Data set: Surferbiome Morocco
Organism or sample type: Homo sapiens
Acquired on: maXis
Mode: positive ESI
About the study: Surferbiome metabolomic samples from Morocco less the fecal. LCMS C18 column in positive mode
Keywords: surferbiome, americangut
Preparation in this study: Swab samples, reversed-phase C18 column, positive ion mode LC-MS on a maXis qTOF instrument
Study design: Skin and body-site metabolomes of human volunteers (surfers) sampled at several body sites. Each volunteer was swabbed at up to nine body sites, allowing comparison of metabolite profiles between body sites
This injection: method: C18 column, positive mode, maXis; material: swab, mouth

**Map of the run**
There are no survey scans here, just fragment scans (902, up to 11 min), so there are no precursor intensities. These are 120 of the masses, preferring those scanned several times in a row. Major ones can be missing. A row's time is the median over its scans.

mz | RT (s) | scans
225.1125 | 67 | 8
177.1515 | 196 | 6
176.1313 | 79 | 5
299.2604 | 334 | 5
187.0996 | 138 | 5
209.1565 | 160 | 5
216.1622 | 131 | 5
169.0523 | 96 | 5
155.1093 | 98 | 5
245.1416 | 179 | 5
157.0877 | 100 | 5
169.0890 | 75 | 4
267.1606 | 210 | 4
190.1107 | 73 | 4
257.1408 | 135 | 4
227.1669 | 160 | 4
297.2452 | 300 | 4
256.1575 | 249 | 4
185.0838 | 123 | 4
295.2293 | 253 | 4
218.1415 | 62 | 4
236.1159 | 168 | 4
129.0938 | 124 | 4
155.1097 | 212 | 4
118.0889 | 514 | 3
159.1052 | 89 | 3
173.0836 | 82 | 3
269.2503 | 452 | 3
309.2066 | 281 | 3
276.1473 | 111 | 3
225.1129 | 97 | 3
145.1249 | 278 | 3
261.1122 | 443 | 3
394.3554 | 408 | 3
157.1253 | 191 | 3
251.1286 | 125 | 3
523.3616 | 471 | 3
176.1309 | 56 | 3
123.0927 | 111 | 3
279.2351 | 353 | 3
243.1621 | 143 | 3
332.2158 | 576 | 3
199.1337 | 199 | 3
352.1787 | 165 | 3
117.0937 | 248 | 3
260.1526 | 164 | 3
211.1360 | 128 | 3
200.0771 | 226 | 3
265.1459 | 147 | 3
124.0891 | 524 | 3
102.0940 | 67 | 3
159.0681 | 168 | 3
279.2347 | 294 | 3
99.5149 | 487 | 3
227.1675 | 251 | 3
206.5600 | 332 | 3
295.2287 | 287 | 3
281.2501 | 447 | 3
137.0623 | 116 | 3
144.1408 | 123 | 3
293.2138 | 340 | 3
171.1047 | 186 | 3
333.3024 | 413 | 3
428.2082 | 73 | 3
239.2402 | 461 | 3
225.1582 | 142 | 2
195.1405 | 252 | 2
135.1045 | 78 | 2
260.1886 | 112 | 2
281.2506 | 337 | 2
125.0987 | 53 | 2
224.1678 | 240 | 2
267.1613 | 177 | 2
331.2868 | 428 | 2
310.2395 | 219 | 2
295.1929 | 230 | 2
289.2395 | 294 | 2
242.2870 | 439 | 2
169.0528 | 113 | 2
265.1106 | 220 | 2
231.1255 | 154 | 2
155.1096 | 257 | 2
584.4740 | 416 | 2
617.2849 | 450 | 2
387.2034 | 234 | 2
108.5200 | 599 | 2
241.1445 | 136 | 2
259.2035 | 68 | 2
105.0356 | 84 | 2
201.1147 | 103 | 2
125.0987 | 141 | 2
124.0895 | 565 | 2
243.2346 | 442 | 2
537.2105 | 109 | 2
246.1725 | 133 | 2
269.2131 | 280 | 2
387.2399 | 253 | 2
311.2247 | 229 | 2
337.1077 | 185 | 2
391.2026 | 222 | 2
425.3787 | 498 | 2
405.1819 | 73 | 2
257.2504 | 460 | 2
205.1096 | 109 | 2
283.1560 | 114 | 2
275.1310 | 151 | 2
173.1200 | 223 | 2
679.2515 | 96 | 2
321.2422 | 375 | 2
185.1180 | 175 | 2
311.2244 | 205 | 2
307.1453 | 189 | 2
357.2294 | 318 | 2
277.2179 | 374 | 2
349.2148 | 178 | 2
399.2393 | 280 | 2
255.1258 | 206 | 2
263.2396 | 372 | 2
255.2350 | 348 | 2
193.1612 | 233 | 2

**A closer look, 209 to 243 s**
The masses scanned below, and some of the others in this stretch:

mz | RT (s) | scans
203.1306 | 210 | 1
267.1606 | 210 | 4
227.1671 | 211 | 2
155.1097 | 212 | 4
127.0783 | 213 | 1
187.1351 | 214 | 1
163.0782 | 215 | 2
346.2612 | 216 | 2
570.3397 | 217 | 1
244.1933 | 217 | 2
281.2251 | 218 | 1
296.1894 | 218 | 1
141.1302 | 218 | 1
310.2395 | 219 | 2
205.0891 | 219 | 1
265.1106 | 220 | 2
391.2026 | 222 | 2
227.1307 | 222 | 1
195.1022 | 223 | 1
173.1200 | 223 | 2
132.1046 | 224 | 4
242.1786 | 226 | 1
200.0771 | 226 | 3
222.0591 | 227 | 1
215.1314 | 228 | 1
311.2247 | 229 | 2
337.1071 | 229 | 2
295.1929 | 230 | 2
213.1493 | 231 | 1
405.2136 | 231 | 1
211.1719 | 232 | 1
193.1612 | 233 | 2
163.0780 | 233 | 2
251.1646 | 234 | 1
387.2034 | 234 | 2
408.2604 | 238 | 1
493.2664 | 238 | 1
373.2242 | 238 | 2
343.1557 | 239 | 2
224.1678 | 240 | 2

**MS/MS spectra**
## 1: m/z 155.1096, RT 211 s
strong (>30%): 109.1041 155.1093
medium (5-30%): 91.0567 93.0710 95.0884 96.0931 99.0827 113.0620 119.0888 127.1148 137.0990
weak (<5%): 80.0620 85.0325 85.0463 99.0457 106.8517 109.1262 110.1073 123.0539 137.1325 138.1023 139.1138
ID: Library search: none. Formula: undetermined. Neutral losses: H2O to 137.0990, 2 H2O to 119.0888, CH2O2 to 109.1041, C2H4O2 to 95.0884. By mass alone: 137.0990 C9H13O+, 113.0620 C6H9O2+, 99.0827 C6H11O+, 93.0710 C7H9+.

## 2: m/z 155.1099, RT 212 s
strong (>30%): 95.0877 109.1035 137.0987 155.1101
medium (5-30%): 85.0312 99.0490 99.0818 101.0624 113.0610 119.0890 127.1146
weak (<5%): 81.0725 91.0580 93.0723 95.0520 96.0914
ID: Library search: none. Formula: undetermined. Neutral losses: H2O to 137.0987, 2 H2O to 119.0890, CH2O2 to 109.1035, C2H4O2 to 95.0877. By mass alone: 137.0987 C9H13O+, 109.1035 C8H13+, 95.0877 C7H11+, 93.0723 C7H9+.

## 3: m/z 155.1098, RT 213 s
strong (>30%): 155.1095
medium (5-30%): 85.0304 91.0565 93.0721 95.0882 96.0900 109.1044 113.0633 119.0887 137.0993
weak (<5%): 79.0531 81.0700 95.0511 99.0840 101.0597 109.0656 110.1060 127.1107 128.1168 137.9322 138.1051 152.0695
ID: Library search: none. Formula: undetermined. Neutral losses: H2O to 137.0993, 2 H2O to 119.0887, CH2O2 to 109.1044, C2H4O2 to 95.0882. By mass alone: 93.0721 C7H9+, 85.0304 C4H5O2+.

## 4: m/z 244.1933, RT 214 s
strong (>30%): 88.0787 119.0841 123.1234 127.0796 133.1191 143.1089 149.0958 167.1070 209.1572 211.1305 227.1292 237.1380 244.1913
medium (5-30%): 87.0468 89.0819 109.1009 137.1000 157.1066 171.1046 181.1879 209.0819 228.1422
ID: Best ion formula, uncertain: C13H26NO3+. Some main peaks are unassigned, so the spectrum may be mixed.

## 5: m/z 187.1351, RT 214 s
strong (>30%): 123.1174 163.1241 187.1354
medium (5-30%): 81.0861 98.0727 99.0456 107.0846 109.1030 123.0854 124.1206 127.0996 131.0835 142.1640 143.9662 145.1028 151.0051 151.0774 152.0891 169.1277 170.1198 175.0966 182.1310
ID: Best ion formula, uncertain: C10H19O3+.

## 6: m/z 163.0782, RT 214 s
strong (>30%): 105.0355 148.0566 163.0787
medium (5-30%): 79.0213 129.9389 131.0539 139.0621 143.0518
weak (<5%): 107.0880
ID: Best ion formula, uncertain: C10H11O2+. This scan alone may not settle the call.

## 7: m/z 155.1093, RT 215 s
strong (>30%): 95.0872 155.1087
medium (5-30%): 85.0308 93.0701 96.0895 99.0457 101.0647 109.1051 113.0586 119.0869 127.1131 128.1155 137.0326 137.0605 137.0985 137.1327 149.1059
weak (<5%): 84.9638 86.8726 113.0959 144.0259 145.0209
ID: Ion C9H15O2+, likely [M+H]+ of C9H14O2; structure open. (p = 0.88). Class: Lactones. This scan alone may not settle the call.
Structure candidates for C9H14O2 [M+H]+, most likely first: 27% Octahydrocoumarin, trans-(-)-, O=C1CCC2CCCCC2O1 | 15% 5-pent-1-enyloxolan-2-one, CCCC=CC1CCC(=O)O1 | 4% 5-(3-methylbut-1-enyl)oxolan-2-one, CC(C)C=CC1CCC(=O)O1 | 54% something else
Peaks: 155.1087: C9H15O2+ (precursor) | 137.0985: C9H13O+ (H2O lost) | 127.1131: C8H15O+ (CO lost) | 119.0869: C9H11+ (2 H2O lost) | 113.0959: C7H13O+ (C2H2O lost) | 99.0457: C5H7O2+ (C4H8 lost) | 95.0872: C7H11+ (C2H4O2 lost) | 93.0701: C7H9+ (C2H6O2 lost) | 85.0308: C4H5O2+ (C5H10 lost)

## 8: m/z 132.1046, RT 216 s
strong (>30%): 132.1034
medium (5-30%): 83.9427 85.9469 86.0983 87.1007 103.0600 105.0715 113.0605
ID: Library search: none. Formula: undetermined. Neutral losses: CH2O2 to 86.0983. By mass alone: 86.0983 C5H12N+. Often a marker: 86.0983 (leucine or isoleucine immonium); isomers are possible.

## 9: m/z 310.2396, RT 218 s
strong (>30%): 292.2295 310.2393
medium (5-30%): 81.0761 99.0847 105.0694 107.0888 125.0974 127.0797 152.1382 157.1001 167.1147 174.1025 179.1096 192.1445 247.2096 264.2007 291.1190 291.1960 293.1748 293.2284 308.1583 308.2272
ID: Best ion formula, uncertain: C18H32NO3+.

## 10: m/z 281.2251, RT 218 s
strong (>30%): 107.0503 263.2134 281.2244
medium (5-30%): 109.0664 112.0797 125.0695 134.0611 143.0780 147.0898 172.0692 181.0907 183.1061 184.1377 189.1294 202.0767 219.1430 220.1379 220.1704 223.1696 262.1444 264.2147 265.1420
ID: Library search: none. Formula candidates: C16H29N2O2+ 0.56. The first would be C16H28N2O2 as [M+H]+. If C16H29N2O2+: fragment formulas: 263.2134 C16H27N2O+, 223.1696 C14H23O2+, 220.1704 C14H22NO+, 189.1294 C13H17O+, 134.0611 C8H8NO+, 109.0664 C7H9O+, 107.0503 C7H7O+. Neutral losses: H2O to 263.2134.

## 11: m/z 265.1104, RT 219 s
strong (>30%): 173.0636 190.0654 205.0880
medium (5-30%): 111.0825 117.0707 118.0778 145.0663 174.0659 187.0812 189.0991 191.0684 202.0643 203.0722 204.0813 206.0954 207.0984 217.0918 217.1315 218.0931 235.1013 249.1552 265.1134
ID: The ion is C14H17O5+. (p = 1.00).
Peaks: 205.0880: C12H13O3+ (C2H4O2 lost) | 203.0722: C12H11O3+ (C2H6O2 lost) | 145.0663: C10H9O+ | 117.0707: C9H9+ | 111.0825: C7H11O+

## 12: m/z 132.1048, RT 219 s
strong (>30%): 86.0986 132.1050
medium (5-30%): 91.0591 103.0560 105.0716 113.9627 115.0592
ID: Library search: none. Formula: undetermined. Neutral losses: CH2O2 to 86.0986. By mass alone: 86.0986 C5H12N+. Often a marker: 86.0986 (leucine or isoleucine immonium); isomers are possible.

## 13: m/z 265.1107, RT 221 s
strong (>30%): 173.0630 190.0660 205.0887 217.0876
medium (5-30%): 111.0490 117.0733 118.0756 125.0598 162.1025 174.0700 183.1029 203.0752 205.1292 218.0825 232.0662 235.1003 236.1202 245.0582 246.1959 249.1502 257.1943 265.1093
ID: Best ion formula, uncertain: C14H17O5+. This scan alone may not settle the call.

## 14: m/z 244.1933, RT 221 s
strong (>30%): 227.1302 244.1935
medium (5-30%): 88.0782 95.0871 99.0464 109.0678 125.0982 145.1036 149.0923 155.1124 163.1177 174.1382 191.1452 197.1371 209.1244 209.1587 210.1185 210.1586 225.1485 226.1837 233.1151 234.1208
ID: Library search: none. Formula: undetermined. Neutral losses: H2O to 226.1837. By mass alone: 99.0464 C5H7O2+, 95.0871 C7H11+.

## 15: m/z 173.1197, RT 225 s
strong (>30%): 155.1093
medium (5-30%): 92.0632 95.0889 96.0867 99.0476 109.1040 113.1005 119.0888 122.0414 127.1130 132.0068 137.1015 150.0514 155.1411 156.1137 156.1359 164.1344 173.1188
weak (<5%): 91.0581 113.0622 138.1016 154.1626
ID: Ion C9H17O3+, likely [M+H]+ of C9H16O3; structure open. This scan alone may not settle the call. (p = 0.76).
Structure candidates for C9H16O3 [M+H]+, most likely first: 18% Hexacyclonate, O=C(O)CC1(CO)CCCCC1 | 7% 6-(2-hydroxybutyl)oxan-2-one, CCC(O)CC1CCCC(=O)O1 | 6% FA 9:1+1O, O=CCCCCCCCC(=O)O | 5% 8-oxo-nonanoic acid, CC(=O)CCCCCCC(=O)O | 64% something else
Peaks: 173.1188: C9H17O3+ (precursor) | 155.1093: C9H15O2+ (H2O lost) | 127.1130: C8H15O+ (CH2O2 lost) | 113.0622: C6H9O2+ (C3H8O lost)

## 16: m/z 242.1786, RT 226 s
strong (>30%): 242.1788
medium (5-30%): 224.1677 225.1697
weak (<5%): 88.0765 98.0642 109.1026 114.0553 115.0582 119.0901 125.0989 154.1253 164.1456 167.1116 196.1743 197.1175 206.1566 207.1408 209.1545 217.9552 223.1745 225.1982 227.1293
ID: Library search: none. Formula candidates: C13H24NO3+ 0.82. The first would be C13H23NO3 as [M+H]+. If C13H24NO3+: fragments: 224.1677 C13H22NO2+, 207.1408 C13H19O2+, 206.1566 C13H20NO+, 197.1175 C11H17O3+, 164.1456 C11H18N+, 154.1253 C9H16NO+, 125.0989 C8H13O+, 114.0553 C5H8NO2+, 109.1026 C8H13+, 88.0765 C4H10NO+. Neutral losses: H2O to 224.1677, 2 H2O to 206.1566.

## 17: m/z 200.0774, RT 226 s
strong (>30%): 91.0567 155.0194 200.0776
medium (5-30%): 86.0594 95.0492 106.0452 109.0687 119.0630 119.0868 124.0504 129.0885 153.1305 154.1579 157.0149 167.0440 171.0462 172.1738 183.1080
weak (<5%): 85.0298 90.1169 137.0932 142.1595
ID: The ion is C9H14NO2S+. This scan alone may not settle the call.

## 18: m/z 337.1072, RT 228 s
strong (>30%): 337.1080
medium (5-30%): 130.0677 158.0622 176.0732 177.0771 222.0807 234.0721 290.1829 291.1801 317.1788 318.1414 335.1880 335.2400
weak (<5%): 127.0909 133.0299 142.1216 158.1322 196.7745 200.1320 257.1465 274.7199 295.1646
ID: The ion is C18H18NaO5+. This ion alone may not settle the call.

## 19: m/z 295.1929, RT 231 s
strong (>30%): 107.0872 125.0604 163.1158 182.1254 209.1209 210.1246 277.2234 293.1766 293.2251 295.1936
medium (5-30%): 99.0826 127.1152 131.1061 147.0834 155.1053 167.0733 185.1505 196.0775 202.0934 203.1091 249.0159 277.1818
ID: Best ion formula, uncertain: C17H27O4+.

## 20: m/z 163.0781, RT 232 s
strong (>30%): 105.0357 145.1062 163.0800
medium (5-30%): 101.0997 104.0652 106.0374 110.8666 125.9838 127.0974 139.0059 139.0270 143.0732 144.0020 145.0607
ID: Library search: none. Formula: undetermined. Neutral losses: HF to 143.0732.

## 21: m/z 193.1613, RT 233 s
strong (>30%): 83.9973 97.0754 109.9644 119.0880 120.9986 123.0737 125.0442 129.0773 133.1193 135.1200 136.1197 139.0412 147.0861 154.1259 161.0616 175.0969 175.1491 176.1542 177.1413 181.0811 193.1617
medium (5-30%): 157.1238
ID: Best ion formula, uncertain: C13H21O+. Some main peaks are unassigned, so the spectrum may be mixed.

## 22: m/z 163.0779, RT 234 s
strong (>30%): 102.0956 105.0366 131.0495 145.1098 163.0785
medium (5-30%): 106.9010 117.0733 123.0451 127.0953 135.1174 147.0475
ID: Best ion formula, uncertain: C10H11O2+. This scan alone may not settle the call.

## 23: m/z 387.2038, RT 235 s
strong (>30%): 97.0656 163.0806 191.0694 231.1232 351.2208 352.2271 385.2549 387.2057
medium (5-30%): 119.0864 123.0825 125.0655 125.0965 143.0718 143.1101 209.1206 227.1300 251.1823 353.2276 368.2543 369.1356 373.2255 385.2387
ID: Best ion formula, uncertain: C19H31O8+. This ion alone may not settle the call. Some main peaks are unassigned, so the spectrum may be mixed.

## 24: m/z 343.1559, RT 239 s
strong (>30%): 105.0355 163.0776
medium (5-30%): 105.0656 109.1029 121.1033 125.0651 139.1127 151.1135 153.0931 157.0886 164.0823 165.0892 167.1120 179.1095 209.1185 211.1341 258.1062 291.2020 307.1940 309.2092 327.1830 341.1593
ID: [M+H]+ of C20H22O5; probably Di(propylene glycol) dibenzoate, CC(COCC(C)OC(=O)c1ccccc1)OC(=O)c1ccccc1 or a near isomer. (p = 0.74).
Structure candidates for C20H22O5 [M+H]+, most likely first: 43% Di(propylene glycol) dibenzoate, CC(COCC(C)OC(=O)c1ccccc1)OC(=O)c1ccccc1 | 8% 3-(3-benzoyloxypropoxy)propyl benzoate, O=C(OCCCOCCCOC(=O)c1ccccc1)c1ccccc1 | 7% 2-(2-benzoyloxypropoxy)propyl benzoate, CC(COC(=O)c1ccccc1)OCC(C)OC(=O)c1ccccc1 | 42% something else
Peaks: 211.1341: C12H19O3+ | 209.1185: C12H17O3+ | 179.1095: C11H15O2+ | 163.0776: C10H11O2+ | 157.0886: C8H13O3+ | 153.0931: C9H13O2+ | 151.1135: C10H15O+ | 139.1127: C9H15O+ | 121.1033: C9H13+ | 109.1029: C8H13+ | 105.0355: C7H5O+

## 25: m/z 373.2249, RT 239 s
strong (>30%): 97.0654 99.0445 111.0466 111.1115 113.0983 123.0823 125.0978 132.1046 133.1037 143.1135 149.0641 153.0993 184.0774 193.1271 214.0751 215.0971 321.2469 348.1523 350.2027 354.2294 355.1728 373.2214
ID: Best ion formula, uncertain: C19H33O7+. This ion alone may not settle the call. Some main peaks are unassigned, so the spectrum may be mixed.

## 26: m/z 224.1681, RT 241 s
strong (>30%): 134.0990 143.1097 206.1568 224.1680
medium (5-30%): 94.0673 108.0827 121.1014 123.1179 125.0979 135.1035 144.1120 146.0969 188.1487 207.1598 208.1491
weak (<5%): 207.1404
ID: Ion C13H22NO2+, likely [M+H]+ of C13H21NO2; structure open. (p = 0.92).
Peaks: 224.1680: C13H22NO2+ (precursor) | 207.1404: C13H19O2+ (NH3 lost) | 206.1568: C13H20NO+ (H2O lost) | 146.0969: C10H12N+ | 134.0990: C9H12N+ (C4H10O2 lost) | 125.0979: C8H13O+ (C5H9NO lost) | 123.1179: C9H15+ | 121.1014: C9H13+ | 108.0827: C7H10N+ | 94.0673: C6H8N+

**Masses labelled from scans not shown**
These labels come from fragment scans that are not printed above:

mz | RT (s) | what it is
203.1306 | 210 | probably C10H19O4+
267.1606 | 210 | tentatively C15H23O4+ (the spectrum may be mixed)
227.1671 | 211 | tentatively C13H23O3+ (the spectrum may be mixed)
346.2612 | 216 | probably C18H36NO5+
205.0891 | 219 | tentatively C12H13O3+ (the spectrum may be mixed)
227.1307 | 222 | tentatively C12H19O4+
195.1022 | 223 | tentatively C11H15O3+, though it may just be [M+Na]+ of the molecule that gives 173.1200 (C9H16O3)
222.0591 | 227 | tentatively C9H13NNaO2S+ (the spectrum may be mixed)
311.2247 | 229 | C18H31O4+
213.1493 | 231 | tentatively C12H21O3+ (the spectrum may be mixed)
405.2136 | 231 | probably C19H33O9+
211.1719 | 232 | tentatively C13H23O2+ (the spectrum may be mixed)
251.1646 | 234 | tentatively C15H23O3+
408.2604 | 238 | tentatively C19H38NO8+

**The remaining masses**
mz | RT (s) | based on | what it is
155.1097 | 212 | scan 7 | probably C9H14O2 [M+H]+
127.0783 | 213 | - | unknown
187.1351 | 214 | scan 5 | tentatively C10H19O3+
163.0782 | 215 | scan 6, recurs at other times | tentatively C10H11O2+ (perhaps background, or a peak's tail)
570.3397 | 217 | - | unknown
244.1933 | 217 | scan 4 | tentatively C13H26NO3+ (the spectrum may be mixed)
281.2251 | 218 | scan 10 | unknown
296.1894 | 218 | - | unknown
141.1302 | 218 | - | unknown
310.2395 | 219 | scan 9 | tentatively C18H32NO3+
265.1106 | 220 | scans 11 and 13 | C14H17O5+
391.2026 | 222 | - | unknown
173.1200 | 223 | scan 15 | probably C9H16O3 [M+H]+
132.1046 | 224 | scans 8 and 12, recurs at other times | unknown (perhaps background, or a peak's tail)
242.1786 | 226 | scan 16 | unknown
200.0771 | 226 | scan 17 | probably C9H14NO2S+
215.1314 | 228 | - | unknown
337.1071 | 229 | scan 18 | probably C18H18NaO5+
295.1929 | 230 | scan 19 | tentatively C17H27O4+
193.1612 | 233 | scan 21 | tentatively C13H21O+ (the spectrum may be mixed)
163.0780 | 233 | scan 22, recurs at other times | tentatively C10H11O2+ (perhaps background, or a peak's tail)
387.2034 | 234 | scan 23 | tentatively C19H31O8+ (the spectrum may be mixed)
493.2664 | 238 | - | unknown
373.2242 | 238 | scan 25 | tentatively C19H33O7+ (the spectrum may be mixed)
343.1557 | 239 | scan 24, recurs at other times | likely Di(propylene glycol) dibenzoate or an isomer, C20H22O5 [M+H]+, usually a lab contaminant (perhaps background, or a peak's tail)
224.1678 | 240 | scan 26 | probably C13H21NO2 [M+H]+